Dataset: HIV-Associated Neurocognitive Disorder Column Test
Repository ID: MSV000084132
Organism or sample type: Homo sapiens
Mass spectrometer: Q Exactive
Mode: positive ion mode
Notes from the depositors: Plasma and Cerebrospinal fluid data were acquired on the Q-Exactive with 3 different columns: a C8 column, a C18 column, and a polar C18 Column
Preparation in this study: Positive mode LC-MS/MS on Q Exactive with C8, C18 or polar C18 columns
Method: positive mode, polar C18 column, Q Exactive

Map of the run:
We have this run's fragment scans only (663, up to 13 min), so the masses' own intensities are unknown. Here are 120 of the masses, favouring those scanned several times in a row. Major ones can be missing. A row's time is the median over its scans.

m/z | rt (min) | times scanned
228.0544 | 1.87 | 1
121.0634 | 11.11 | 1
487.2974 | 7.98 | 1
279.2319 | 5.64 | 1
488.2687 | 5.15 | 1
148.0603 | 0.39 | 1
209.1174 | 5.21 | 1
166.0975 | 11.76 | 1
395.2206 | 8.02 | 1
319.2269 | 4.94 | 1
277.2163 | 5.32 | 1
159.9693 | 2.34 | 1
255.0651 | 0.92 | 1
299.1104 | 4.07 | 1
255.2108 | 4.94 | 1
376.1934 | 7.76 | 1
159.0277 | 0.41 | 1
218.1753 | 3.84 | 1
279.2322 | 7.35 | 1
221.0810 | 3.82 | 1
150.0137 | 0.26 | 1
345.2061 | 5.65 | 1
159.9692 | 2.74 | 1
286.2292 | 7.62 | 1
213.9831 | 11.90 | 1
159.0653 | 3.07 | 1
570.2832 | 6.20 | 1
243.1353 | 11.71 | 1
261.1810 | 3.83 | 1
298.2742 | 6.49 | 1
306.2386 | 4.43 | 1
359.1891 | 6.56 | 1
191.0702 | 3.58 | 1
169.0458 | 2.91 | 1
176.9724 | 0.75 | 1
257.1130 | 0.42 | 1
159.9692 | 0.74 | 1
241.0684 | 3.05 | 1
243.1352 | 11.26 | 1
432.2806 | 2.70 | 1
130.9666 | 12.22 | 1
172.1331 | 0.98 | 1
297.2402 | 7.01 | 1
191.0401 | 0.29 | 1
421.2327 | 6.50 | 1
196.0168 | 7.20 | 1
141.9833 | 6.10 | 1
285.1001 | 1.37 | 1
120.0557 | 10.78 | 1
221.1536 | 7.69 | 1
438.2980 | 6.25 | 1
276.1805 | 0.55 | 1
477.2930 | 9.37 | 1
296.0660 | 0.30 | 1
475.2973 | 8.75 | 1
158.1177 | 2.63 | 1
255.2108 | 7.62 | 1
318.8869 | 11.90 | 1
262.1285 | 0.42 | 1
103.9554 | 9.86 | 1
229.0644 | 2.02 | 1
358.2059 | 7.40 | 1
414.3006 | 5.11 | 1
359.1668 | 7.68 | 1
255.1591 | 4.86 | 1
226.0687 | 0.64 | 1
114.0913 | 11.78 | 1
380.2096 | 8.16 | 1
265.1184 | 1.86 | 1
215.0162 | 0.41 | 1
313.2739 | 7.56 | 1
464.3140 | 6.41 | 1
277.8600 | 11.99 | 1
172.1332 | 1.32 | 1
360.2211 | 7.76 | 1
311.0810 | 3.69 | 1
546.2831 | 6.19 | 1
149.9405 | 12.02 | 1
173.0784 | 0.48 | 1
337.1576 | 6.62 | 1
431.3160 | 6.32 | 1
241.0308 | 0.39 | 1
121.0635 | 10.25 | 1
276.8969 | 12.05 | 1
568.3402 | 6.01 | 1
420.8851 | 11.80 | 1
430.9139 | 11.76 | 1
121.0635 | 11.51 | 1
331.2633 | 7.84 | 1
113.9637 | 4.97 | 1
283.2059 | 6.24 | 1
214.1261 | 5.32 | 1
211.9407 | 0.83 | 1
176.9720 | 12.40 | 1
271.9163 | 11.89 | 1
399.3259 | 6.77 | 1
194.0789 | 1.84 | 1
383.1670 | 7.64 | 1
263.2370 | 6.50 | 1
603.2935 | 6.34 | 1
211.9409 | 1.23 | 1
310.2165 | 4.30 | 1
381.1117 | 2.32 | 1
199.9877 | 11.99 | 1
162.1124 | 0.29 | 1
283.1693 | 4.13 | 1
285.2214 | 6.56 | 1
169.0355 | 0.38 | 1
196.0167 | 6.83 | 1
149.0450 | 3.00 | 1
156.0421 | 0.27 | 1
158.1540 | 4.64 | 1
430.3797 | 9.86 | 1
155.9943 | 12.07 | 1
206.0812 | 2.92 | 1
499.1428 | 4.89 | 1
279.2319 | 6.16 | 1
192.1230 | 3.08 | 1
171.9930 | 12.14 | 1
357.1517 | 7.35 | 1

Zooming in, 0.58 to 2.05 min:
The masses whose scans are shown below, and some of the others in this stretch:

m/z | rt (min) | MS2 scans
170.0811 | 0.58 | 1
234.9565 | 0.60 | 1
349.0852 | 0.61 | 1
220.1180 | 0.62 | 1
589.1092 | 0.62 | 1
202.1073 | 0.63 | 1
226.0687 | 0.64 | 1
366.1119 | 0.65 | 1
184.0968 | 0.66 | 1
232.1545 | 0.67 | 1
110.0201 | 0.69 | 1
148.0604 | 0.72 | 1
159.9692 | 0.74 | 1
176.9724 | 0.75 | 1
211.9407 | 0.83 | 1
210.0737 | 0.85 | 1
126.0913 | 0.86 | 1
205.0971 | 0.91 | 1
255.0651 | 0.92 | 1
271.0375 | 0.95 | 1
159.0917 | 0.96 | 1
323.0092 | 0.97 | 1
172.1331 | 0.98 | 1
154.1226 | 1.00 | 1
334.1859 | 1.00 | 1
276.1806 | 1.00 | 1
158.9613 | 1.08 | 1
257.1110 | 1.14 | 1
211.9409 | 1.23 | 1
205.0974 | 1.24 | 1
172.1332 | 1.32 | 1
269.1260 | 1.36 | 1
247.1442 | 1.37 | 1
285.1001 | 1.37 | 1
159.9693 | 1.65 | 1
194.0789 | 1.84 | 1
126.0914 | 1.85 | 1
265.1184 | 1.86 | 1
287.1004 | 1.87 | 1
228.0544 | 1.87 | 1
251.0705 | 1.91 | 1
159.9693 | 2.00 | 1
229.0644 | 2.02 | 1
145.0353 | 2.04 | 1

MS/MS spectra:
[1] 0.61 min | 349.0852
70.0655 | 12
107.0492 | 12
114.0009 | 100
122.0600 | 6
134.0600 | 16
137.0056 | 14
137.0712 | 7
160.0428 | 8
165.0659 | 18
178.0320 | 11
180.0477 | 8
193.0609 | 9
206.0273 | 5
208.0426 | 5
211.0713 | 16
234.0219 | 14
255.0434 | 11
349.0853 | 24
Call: Composition C16H17N2O5S+; not identified further. Class: Peptidomimetics.
Peaks: m/z 70.0655 C4H8N+ | m/z 107.0492 C7H7O+ | m/z 114.0009 C4H4NOS+ | m/z 122.0600 C7H8NO+ | m/z 134.0600 C8H8NO+ | m/z 137.0056 C7H5OS+ | m/z 137.0712 C7H9N2O+ | m/z 160.0428 C6H10NO2S+ | m/z 165.0659 C8H9N2O2+ | m/z 178.0320 C9H8NOS+ | m/z 180.0477 C9H10NOS+ | m/z 193.0609 C9H9N2O3+ | m/z 206.0273 C10H8NO2S+ | m/z 208.0426 C10H10NO2S+ | m/z 211.0713 C9H11N2O4+ | m/z 234.0219 C11H8NO3S+ | m/z 255.0434 C10H11N2O4S+ | m/z 349.0853 C16H17N2O5S+ (precursor)

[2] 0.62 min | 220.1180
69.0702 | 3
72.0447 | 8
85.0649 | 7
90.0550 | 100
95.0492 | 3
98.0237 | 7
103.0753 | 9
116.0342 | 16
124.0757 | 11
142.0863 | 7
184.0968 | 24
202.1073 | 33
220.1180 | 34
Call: pantothenic acid, C9H17NO5, [M+H]+, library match (level 2). SMILES CC(C)(CO)C(O)C(=O)NCCC(=O)O.
Peaks: m/z 69.0702 C5H9+ | m/z 72.0447 C3H6NO+ | m/z 85.0649 C5H9O+ | m/z 90.0550 C3H8NO2+ | m/z 95.0492 C6H7O+ | m/z 98.0237 C4H4NO2+ | m/z 103.0753 C5H11O2+ (*C(O)C(C)(C)CO) | m/z 116.0342 C4H6NO3+ (*C(=O)NCCC(=O)O) | m/z 124.0757 C7H10NO+ | m/z 142.0863 C7H12NO2+ | m/z 184.0968 C9H14NO3+ | m/z 202.1073 C9H16NO4+ | m/z 220.1180 C9H18NO5+ (precursor)

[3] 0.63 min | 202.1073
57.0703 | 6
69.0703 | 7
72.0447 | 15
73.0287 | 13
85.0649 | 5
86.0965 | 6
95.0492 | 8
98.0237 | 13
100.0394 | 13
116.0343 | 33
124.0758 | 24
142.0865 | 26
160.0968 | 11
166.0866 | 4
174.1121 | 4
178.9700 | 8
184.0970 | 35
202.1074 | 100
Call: Composition C9H16NO4+; not identified further. Class: Organooxygen compounds.
Peaks: m/z 57.0703 C4H9+ | m/z 69.0703 C5H9+ | m/z 72.0447 C3H6NO+ | m/z 73.0287 C3H5O2+ | m/z 85.0649 C5H9O+ | m/z 86.0965 C5H12N+ | m/z 95.0492 C6H7O+ | m/z 98.0237 C4H4NO2+ | m/z 100.0394 C4H6NO2+ | m/z 116.0343 C4H6NO3+ | m/z 124.0758 C7H10NO+ | m/z 142.0865 C7H12NO2+ | m/z 160.0968 C7H14NO3+ | m/z 166.0866 C9H12NO2+ | m/z 174.1121 C8H16NO3+ | m/z 184.0970 C9H14NO3+ | m/z 202.1074 C9H16NO4+ (precursor)

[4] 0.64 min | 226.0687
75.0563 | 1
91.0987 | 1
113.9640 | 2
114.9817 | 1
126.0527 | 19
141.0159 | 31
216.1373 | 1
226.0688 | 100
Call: Ion formula probably C8H13NNaO5+.
Peaks: m/z 126.0527 C4H9NNaO2+ | m/z 141.0159 C4H6NaO4+ | m/z 226.0688 C8H13NNaO5+ (precursor)

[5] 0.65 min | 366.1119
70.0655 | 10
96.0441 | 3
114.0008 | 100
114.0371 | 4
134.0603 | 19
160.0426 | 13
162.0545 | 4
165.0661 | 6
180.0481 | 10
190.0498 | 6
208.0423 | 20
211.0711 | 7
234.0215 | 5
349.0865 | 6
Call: C16H19N3O5S, seen as [M+H]+. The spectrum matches Amoxicillin, CC1(C)SC2C(NC(=O)C(N)c3ccc(O)cc3)C(=O)N2C1C(=O)O (MSI level 2).
Peaks: m/z 70.0655 C4H8N+ | m/z 96.0441 C5H6NO+ | m/z 114.0008 C4H4NOS+ | m/z 134.0603 C8H8NO+ | m/z 160.0426 C6H10NO2S+ | m/z 162.0545 C9H8NO2+ | m/z 165.0661 C8H9N2O2+ (*NC(=O)C(N)c1ccc(O)cc1) | m/z 180.0481 C9H10NOS+ | m/z 190.0498 C10H8NO3+ | m/z 208.0423 C10H10NO2S+ | m/z 211.0711 C9H11N2O4+ | m/z 234.0215 C11H8NO3S+

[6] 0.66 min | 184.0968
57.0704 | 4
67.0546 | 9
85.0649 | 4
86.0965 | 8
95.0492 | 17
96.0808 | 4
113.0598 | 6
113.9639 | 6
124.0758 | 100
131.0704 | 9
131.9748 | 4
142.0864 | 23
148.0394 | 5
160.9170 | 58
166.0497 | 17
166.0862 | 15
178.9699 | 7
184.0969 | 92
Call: Elutes with scan 2, and the two masses fit one molecule, C9H17NO5, as [M+H]+ there and [M+H-2H2O]+ here. The ion is then C9H14NO3+.
Peaks: m/z 57.0704 C4H9+ | m/z 67.0546 C5H7+ | m/z 86.0965 C5H12N+ | m/z 95.0492 C6H7O+ | m/z 96.0808 C6H10N+ | m/z 113.0598 C6H9O2+ | m/z 124.0758 C7H10NO+ | m/z 131.0704 C6H11O3+ | m/z 142.0864 C7H12NO2+ | m/z 166.0862 C9H12NO2+ | m/z 184.0969 C9H14NO3+ (precursor)
Possible structures for C9H15NO4 [M+H-H2O]+ (probability): CC(=CC(=O)NCCC(=O)O)CCO (in silico) 12% | not listed 88%

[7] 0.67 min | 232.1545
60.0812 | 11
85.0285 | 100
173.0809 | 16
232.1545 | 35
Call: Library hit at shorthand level: CAR 4:0 | C11H22NO4 | [M]+. (acylcarnitine).
Peaks: m/z 60.0812 C3H10N+ | m/z 85.0285 C4H5O2+ | m/z 173.0809 C8H13O4+ | m/z 232.1545 C11H22NO4+ (precursor)

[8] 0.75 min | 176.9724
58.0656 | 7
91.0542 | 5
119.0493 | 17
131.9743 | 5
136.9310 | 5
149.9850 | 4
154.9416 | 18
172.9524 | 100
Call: Likely inorganic or metal-containing ion.

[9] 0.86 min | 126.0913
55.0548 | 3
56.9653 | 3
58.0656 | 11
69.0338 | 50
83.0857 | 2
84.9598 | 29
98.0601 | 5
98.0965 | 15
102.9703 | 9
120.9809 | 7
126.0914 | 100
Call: Composition C7H12NO+; not identified further.
Peaks: m/z 55.0548 C4H7+ | m/z 58.0656 C3H8N+ | m/z 69.0338 C4H5O+ | m/z 83.0857 C6H11+ | m/z 98.0601 C5H8NO+ | m/z 98.0965 C6H12N+ | m/z 126.0914 C7H12NO+ (precursor)

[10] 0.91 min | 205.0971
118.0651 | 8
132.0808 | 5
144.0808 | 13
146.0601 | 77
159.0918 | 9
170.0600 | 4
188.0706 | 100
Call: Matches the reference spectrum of Tryptophan. Formula C11H12N2O2, ion [M+H]+, structure NC(Cc1c[nH]c2ccccc12)C(=O)O. Could also be O=C(O)CNCc1c[nH]c2ccccc12.
Peaks: m/z 118.0651 C8H8N+ | m/z 132.0808 C9H10N+ | m/z 144.0808 C10H10N+ | m/z 146.0601 C9H8NO+ | m/z 159.0918 C10H11N2+ | m/z 170.0600 C11H8NO+ | m/z 188.0706 C11H10NO2+

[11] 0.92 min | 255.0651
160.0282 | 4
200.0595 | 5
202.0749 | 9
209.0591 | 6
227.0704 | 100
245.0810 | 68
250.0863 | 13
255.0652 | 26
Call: Likely metal adduct ion.

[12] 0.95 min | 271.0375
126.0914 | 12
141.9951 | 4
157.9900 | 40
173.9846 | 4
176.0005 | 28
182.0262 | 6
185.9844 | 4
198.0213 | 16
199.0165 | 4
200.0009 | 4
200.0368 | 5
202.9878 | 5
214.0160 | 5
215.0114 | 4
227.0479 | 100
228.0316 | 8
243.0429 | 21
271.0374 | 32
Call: Neutral losses: CO to 243.0429, CO2 to 227.0479.

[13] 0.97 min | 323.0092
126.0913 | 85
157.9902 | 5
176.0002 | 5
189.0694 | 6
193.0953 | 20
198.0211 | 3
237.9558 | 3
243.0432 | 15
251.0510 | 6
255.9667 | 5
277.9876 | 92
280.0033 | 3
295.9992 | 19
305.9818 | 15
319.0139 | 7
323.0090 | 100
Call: Neutral losses: NH3 to 305.9818, HCN to 295.9992, CH3NO to 277.9876, HPO3 to 243.0432.

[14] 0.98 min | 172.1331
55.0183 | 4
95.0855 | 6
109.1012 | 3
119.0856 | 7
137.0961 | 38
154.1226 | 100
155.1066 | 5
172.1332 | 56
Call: gabapentin, C9H17NO2, [M+H]+, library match (level 2). SMILES NCC1(CC(=O)O)CCCCC1.
Peaks: m/z 55.0183 C3H3O+ | m/z 95.0855 C7H11+ | m/z 109.1012 C8H13+ | m/z 119.0856 C9H11+ | m/z 137.0961 C9H13O+ | m/z 154.1226 C9H16NO+ | m/z 155.1066 C9H15O2+ | m/z 172.1332 C9H18NO2+ (precursor)

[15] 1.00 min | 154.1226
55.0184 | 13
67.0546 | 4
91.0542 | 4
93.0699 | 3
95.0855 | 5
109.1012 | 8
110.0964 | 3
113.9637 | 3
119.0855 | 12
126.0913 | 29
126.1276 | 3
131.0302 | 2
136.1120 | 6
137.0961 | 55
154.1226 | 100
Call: Comes out with scan 14, and the two masses fit one molecule, C9H17NO2, as [M+H]+ there and [M+H-H2O]+ here. That would make the ion C9H16NO+.
Peaks: m/z 55.0184 C3H3O+ | m/z 67.0546 C5H7+ | m/z 91.0542 C7H7+ | m/z 93.0699 C7H9+ | m/z 95.0855 C7H11+ | m/z 109.1012 C8H13+ | m/z 110.0964 C7H12N+ | m/z 119.0855 C9H11+ | m/z 126.0913 C7H12NO+ | m/z 126.1276 C8H16N+ | m/z 136.1120 C9H14N+ | m/z 137.0961 C9H13O+ | m/z 154.1226 C9H16NO+ (precursor)

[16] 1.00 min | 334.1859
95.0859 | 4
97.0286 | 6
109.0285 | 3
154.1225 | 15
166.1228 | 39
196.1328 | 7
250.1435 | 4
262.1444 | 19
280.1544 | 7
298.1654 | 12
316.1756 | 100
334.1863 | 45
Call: Likely formula C15H27NO7 ([M+H]+, ion C15H28NO7+).
Peaks: m/z 95.0859 C7H11+ | m/z 97.0286 C5H5O2+ | m/z 154.1225 C9H16NO+ | m/z 166.1228 C10H16NO+ | m/z 196.1328 C11H18NO2+ | m/z 250.1435 C14H20NO3+ | m/z 262.1444 C15H20NO3+ | m/z 280.1544 C15H22NO4+ | m/z 298.1654 C15H24NO5+ | m/z 316.1756 C15H26NO6+ | m/z 334.1863 C15H28NO7+ (precursor)

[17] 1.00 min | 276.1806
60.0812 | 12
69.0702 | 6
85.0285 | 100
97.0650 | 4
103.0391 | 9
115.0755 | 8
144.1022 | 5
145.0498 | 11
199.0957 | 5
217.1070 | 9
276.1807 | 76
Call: Lipid: CAR 6:0;O (C13H25NO5, [M+H]+). Only the carbons, unsaturation and extra oxygens of the chain are known.
Peaks: m/z 60.0812 C3H10N+ | m/z 69.0702 C5H9+ | m/z 85.0285 C4H5O2+ | m/z 103.0391 C4H7O3+ | m/z 115.0755 C6H11O2+ | m/z 144.1022 C7H14NO2+ | m/z 145.0498 C6H9O4+ | m/z 199.0957 C10H15O4+ | m/z 217.1070 C10H17O5+ | m/z 276.1807 C13H26NO5+ (precursor)

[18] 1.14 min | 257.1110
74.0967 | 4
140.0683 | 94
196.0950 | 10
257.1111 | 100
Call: Tentative formulas, best first: C9H18N2NaO5+ 0.17.

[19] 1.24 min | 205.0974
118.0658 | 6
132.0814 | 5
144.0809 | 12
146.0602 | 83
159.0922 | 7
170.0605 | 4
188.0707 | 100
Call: Tryptophan, C11H12N2O2, [M+H]+, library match (level 2). SMILES NC(Cc1c[nH]c2ccccc12)C(=O)O The spectrum does not separate it from O=C(O)CNCc1c[nH]c2ccccc12.
Peaks: m/z 118.0658 C8H8N+ | m/z 132.0814 C9H10N+ | m/z 144.0809 C10H10N+ | m/z 146.0602 C9H8NO+ | m/z 159.0922 C10H11N2+ | m/z 170.0605 C11H8NO+ | m/z 188.0707 C11H10NO2+

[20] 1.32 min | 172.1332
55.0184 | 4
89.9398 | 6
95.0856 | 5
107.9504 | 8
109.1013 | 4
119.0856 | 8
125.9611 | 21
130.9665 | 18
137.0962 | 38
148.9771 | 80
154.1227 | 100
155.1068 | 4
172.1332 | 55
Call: Likely gabapentin, NCC1(CC(=O)O)CCCCC1 (C9H17NO2, [M+H]+).
Peaks: m/z 95.0856 C7H11+ | m/z 119.0856 C9H11+ | m/z 137.0962 C9H13O+ | m/z 154.1227 C9H16NO+ | m/z 155.1068 C9H15O2+ | m/z 172.1332 C9H18NO2+ (precursor)
Possible structures for C9H17NO2 [M+H]+ (probability): gabapentin, NCC1(CC(=O)O)CCCCC1 80% | not listed 20%

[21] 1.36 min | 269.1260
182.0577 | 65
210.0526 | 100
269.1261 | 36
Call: Likely formula C14H18N2O2 ([M+Na]+, ion C14H18N2NaO2+).
Peaks: m/z 182.0577 C10H9NNaO+ | m/z 210.0526 C11H9NNaO2+ | m/z 269.1261 C14H18N2NaO2+ (precursor)
Possible structures for C14H18N2O2 [M+Na]+ (probability): Quinterenol, CC(C)NCC(O)c1ccc(O)c2ncccc12 27% | not listed 73%

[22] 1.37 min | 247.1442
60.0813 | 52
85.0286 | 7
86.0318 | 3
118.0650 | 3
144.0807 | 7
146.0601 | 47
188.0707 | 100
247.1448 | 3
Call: Comes out with scan 21, and the two masses fit one molecule, C14H18N2O2, as [M+Na]+ there and [M+H]+ here. Level 2: Hypaphorine | C14H18N2O2 | [M+H]+ | C[N+](C)(C)C(Cc1c[nH]c2ccccc12)C(=O)[O-]. Belongs to Organic acids and derivatives / Carboxylic acids and derivatives.
Peaks: m/z 60.0813 C3H10N+ protonated trimethylamine | m/z 118.0650 C8H8N+ (*c1c[nH]c2ccccc12) | m/z 144.0807 C10H10N+ | m/z 146.0601 C9H8NO+ | m/z 188.0707 C11H10NO2+ | m/z 247.1448 C14H19N2O2+ (precursor)

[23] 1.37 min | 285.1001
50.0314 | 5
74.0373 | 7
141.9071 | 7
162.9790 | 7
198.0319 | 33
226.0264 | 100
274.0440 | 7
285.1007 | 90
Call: Comes out with scan 22, and together they fit one molecule, C14H18N2O2, as [M+H]+ there and [M+K]+ here. That would make the ion C14H18KN2O2+.
Peaks: m/z 198.0319 C10H9KNO+ | m/z 226.0264 C11H9KNO2+ | m/z 285.1007 C14H18KN2O2+ (precursor)

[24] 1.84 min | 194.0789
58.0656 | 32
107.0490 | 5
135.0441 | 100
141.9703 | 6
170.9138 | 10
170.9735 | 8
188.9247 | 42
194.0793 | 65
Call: Composition C8H13NNaO3+; not identified further. This ion alone may not settle the call.
Peaks: m/z 58.0656 C3H8N+ | m/z 107.0490 C7H7O+ | m/z 135.0441 C8H7O2+ | m/z 194.0793 C8H13NNaO3+ (precursor)

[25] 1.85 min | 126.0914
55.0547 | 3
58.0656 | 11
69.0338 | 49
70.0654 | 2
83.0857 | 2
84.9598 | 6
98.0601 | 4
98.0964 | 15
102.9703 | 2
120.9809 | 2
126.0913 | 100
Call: Composition C7H12NO+; not identified further.
Peaks: m/z 55.0547 C4H7+ | m/z 58.0656 C3H8N+ | m/z 69.0338 C4H5O+ | m/z 83.0857 C6H11+ | m/z 98.0601 C5H8NO+ | m/z 98.0964 C6H12N+ | m/z 126.0913 C7H12NO+ (precursor)

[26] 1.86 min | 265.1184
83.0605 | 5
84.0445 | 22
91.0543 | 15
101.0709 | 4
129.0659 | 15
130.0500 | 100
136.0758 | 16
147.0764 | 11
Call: Phenylacetylglutamine, C13H16N2O4, [M+H]+, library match (level 2). SMILES N=C(O)CCC(N=C(O)Cc1ccccc1)C(=O)O.
Peaks: m/z 83.0605 C4H7N2+ | m/z 84.0445 C4H6NO+ | m/z 91.0543 C7H7+ benzyl/tropylium | m/z 101.0709 C4H9N2O+ | m/z 129.0659 C5H9N2O2+ | m/z 130.0500 C5H8NO3+ (*C(CCC(=N)O)C(=O)O) | m/z 136.0758 C8H10NO+ (*N=C(O)Cc1ccccc1) | m/z 147.0764 C5H11N2O3+

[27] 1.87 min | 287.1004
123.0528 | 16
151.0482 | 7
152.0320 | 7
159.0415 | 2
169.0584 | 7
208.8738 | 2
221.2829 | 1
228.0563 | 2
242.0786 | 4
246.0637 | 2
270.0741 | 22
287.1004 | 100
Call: Elutes with scan 26, and the two masses fit one molecule, C13H16N2O4, as [M+H]+ there and [M+Na]+ here. Level 2: Phenylacetylglutamine | C13H16N2O4 | [M+Na]+ | c1ccc(CC(O)=NC(CCC(=N)O)C(=O)O)cc1. (Organic acids and derivatives / Carboxylic acids and derivatives).
Peaks: m/z 123.0528 C4H8N2NaO+ | m/z 151.0482 C5H8N2NaO2+ | m/z 152.0320 C5H7NNaO3+ | m/z 169.0584 C5H10N2NaO3+ | m/z 270.0741 C13H13NNaO4+ | m/z 287.1004 C13H16N2NaO4+ (precursor)

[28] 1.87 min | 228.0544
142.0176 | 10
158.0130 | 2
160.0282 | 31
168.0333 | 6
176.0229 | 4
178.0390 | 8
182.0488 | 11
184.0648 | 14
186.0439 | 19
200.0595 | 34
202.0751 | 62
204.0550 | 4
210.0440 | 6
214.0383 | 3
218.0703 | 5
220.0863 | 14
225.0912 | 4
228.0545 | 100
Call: Neutral losses: CO to 200.0595, C2H2O to 186.0439, CO2 to 184.0648, CH2O2 to 182.0488.

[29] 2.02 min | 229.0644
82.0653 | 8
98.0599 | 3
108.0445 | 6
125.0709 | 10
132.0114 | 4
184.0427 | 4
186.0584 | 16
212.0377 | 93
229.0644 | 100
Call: Composition C9H13N2O3S+; not identified further. Class: Carboxylic acids and derivatives.
Peaks: m/z 82.0653 C5H8N+ | m/z 108.0445 C6H6NO+ | m/z 125.0709 C6H9N2O+ | m/z 186.0584 C8H12NO2S+ | m/z 212.0377 C9H10NO3S+ | m/z 229.0644 C9H13N2O3S+ (precursor)

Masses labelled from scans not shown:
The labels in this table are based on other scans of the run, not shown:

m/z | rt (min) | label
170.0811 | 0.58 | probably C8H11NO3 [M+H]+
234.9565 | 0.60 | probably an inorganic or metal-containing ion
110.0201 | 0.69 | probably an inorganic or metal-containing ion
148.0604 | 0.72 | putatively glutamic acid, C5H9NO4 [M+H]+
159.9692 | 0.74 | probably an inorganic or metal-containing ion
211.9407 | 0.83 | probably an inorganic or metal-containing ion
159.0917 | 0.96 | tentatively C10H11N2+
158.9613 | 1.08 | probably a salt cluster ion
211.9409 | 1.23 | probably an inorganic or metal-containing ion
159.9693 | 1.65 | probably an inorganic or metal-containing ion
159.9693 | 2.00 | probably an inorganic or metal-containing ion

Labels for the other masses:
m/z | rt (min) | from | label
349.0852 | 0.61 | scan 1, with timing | probably [M+H-NH3]+ of the molecule that gives 366.1119 (putatively Amoxicillin)
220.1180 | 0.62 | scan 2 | putatively pantothenic acid, C9H17NO5 [M+H]+
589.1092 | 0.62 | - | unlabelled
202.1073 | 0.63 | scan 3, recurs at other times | C9H16NO4+ (perhaps background, or a peak's tail)
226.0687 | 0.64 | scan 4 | tentatively C8H13NNaO5+
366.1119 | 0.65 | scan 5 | putatively Amoxicillin, C16H19N3O5S [M+H]+
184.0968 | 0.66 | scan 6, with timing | probably [M+H-2H2O]+ of the molecule that gives 220.1180 (putatively pantothenic acid)
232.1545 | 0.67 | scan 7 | putatively CAR 4:0, C11H22NO4 [M]+
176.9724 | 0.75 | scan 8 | probably an inorganic or metal-containing ion
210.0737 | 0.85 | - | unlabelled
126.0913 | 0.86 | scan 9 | C7H12NO+
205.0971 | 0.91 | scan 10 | putatively Tryptophan or an isomer, C11H12N2O2 [M+H]+
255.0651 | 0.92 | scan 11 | probably a metal adduct ion
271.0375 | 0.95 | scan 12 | unlabelled
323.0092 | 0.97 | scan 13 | unlabelled
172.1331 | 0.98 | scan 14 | putatively gabapentin, C9H17NO2 [M+H]+
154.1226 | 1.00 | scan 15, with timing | probably [M+H-H2O]+ of the molecule that gives 172.1331 (putatively gabapentin)
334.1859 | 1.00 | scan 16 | probably C15H27NO7 [M+H]+
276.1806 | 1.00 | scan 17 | CAR 6:0;O, C13H25NO5 [M+H]+
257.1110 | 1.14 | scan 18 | unlabelled
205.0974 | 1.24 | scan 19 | putatively Tryptophan or an isomer, C11H12N2O2 [M+H]+
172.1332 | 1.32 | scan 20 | likely gabapentin, C9H17NO2 [M+H]+
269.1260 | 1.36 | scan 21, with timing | probably [M+Na]+ of the molecule that gives 247.1442 (putatively Hypaphorine)
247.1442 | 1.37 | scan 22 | putatively Hypaphorine, C14H18N2O2 [M+H]+
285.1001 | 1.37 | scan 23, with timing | probably [M+K]+ of the molecule that gives 247.1442 (putatively Hypaphorine)
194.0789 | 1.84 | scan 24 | probably C8H13NNaO3+
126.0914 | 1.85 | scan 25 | C7H12NO+
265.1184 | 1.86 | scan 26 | putatively Phenylacetylglutamine, C13H16N2O4 [M+H]+
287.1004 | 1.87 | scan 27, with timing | probably [M+Na]+ of the molecule that gives 265.1184 (putatively Phenylacetylglutamine)
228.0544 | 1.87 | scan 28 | unlabelled
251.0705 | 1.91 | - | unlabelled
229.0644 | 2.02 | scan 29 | C9H13N2O3S+
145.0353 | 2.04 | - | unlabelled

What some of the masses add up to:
- At 0.62 min, 2 masses probably come from one molecule, putatively pantothenic acid (C9H17NO5): 220.1180 [M+H]+ and 184.0968 [M+H-2H2O]+.
- At 0.65 min, 2 masses probably come from one molecule, putatively Amoxicillin (C16H19N3O5S): 366.1119 [M+H]+ and 349.0852 [M+H-NH3]+.
- At 0.98 min, 2 masses probably come from one molecule, putatively gabapentin (C9H17NO2): 172.1331 [M+H]+ and 154.1226 [M+H-H2O]+.
- At 1.37 min, 3 masses probably come from one molecule, putatively Hypaphorine (C14H18N2O2): 247.1442 [M+H]+, 269.1260 [M+Na]+ and 285.1001 [M+K]+.
- At 1.86 min, 2 masses probably come from one molecule, putatively Phenylacetylglutamine (C13H16N2O4): 265.1184 [M+H]+ and 287.1004 [M+Na]+.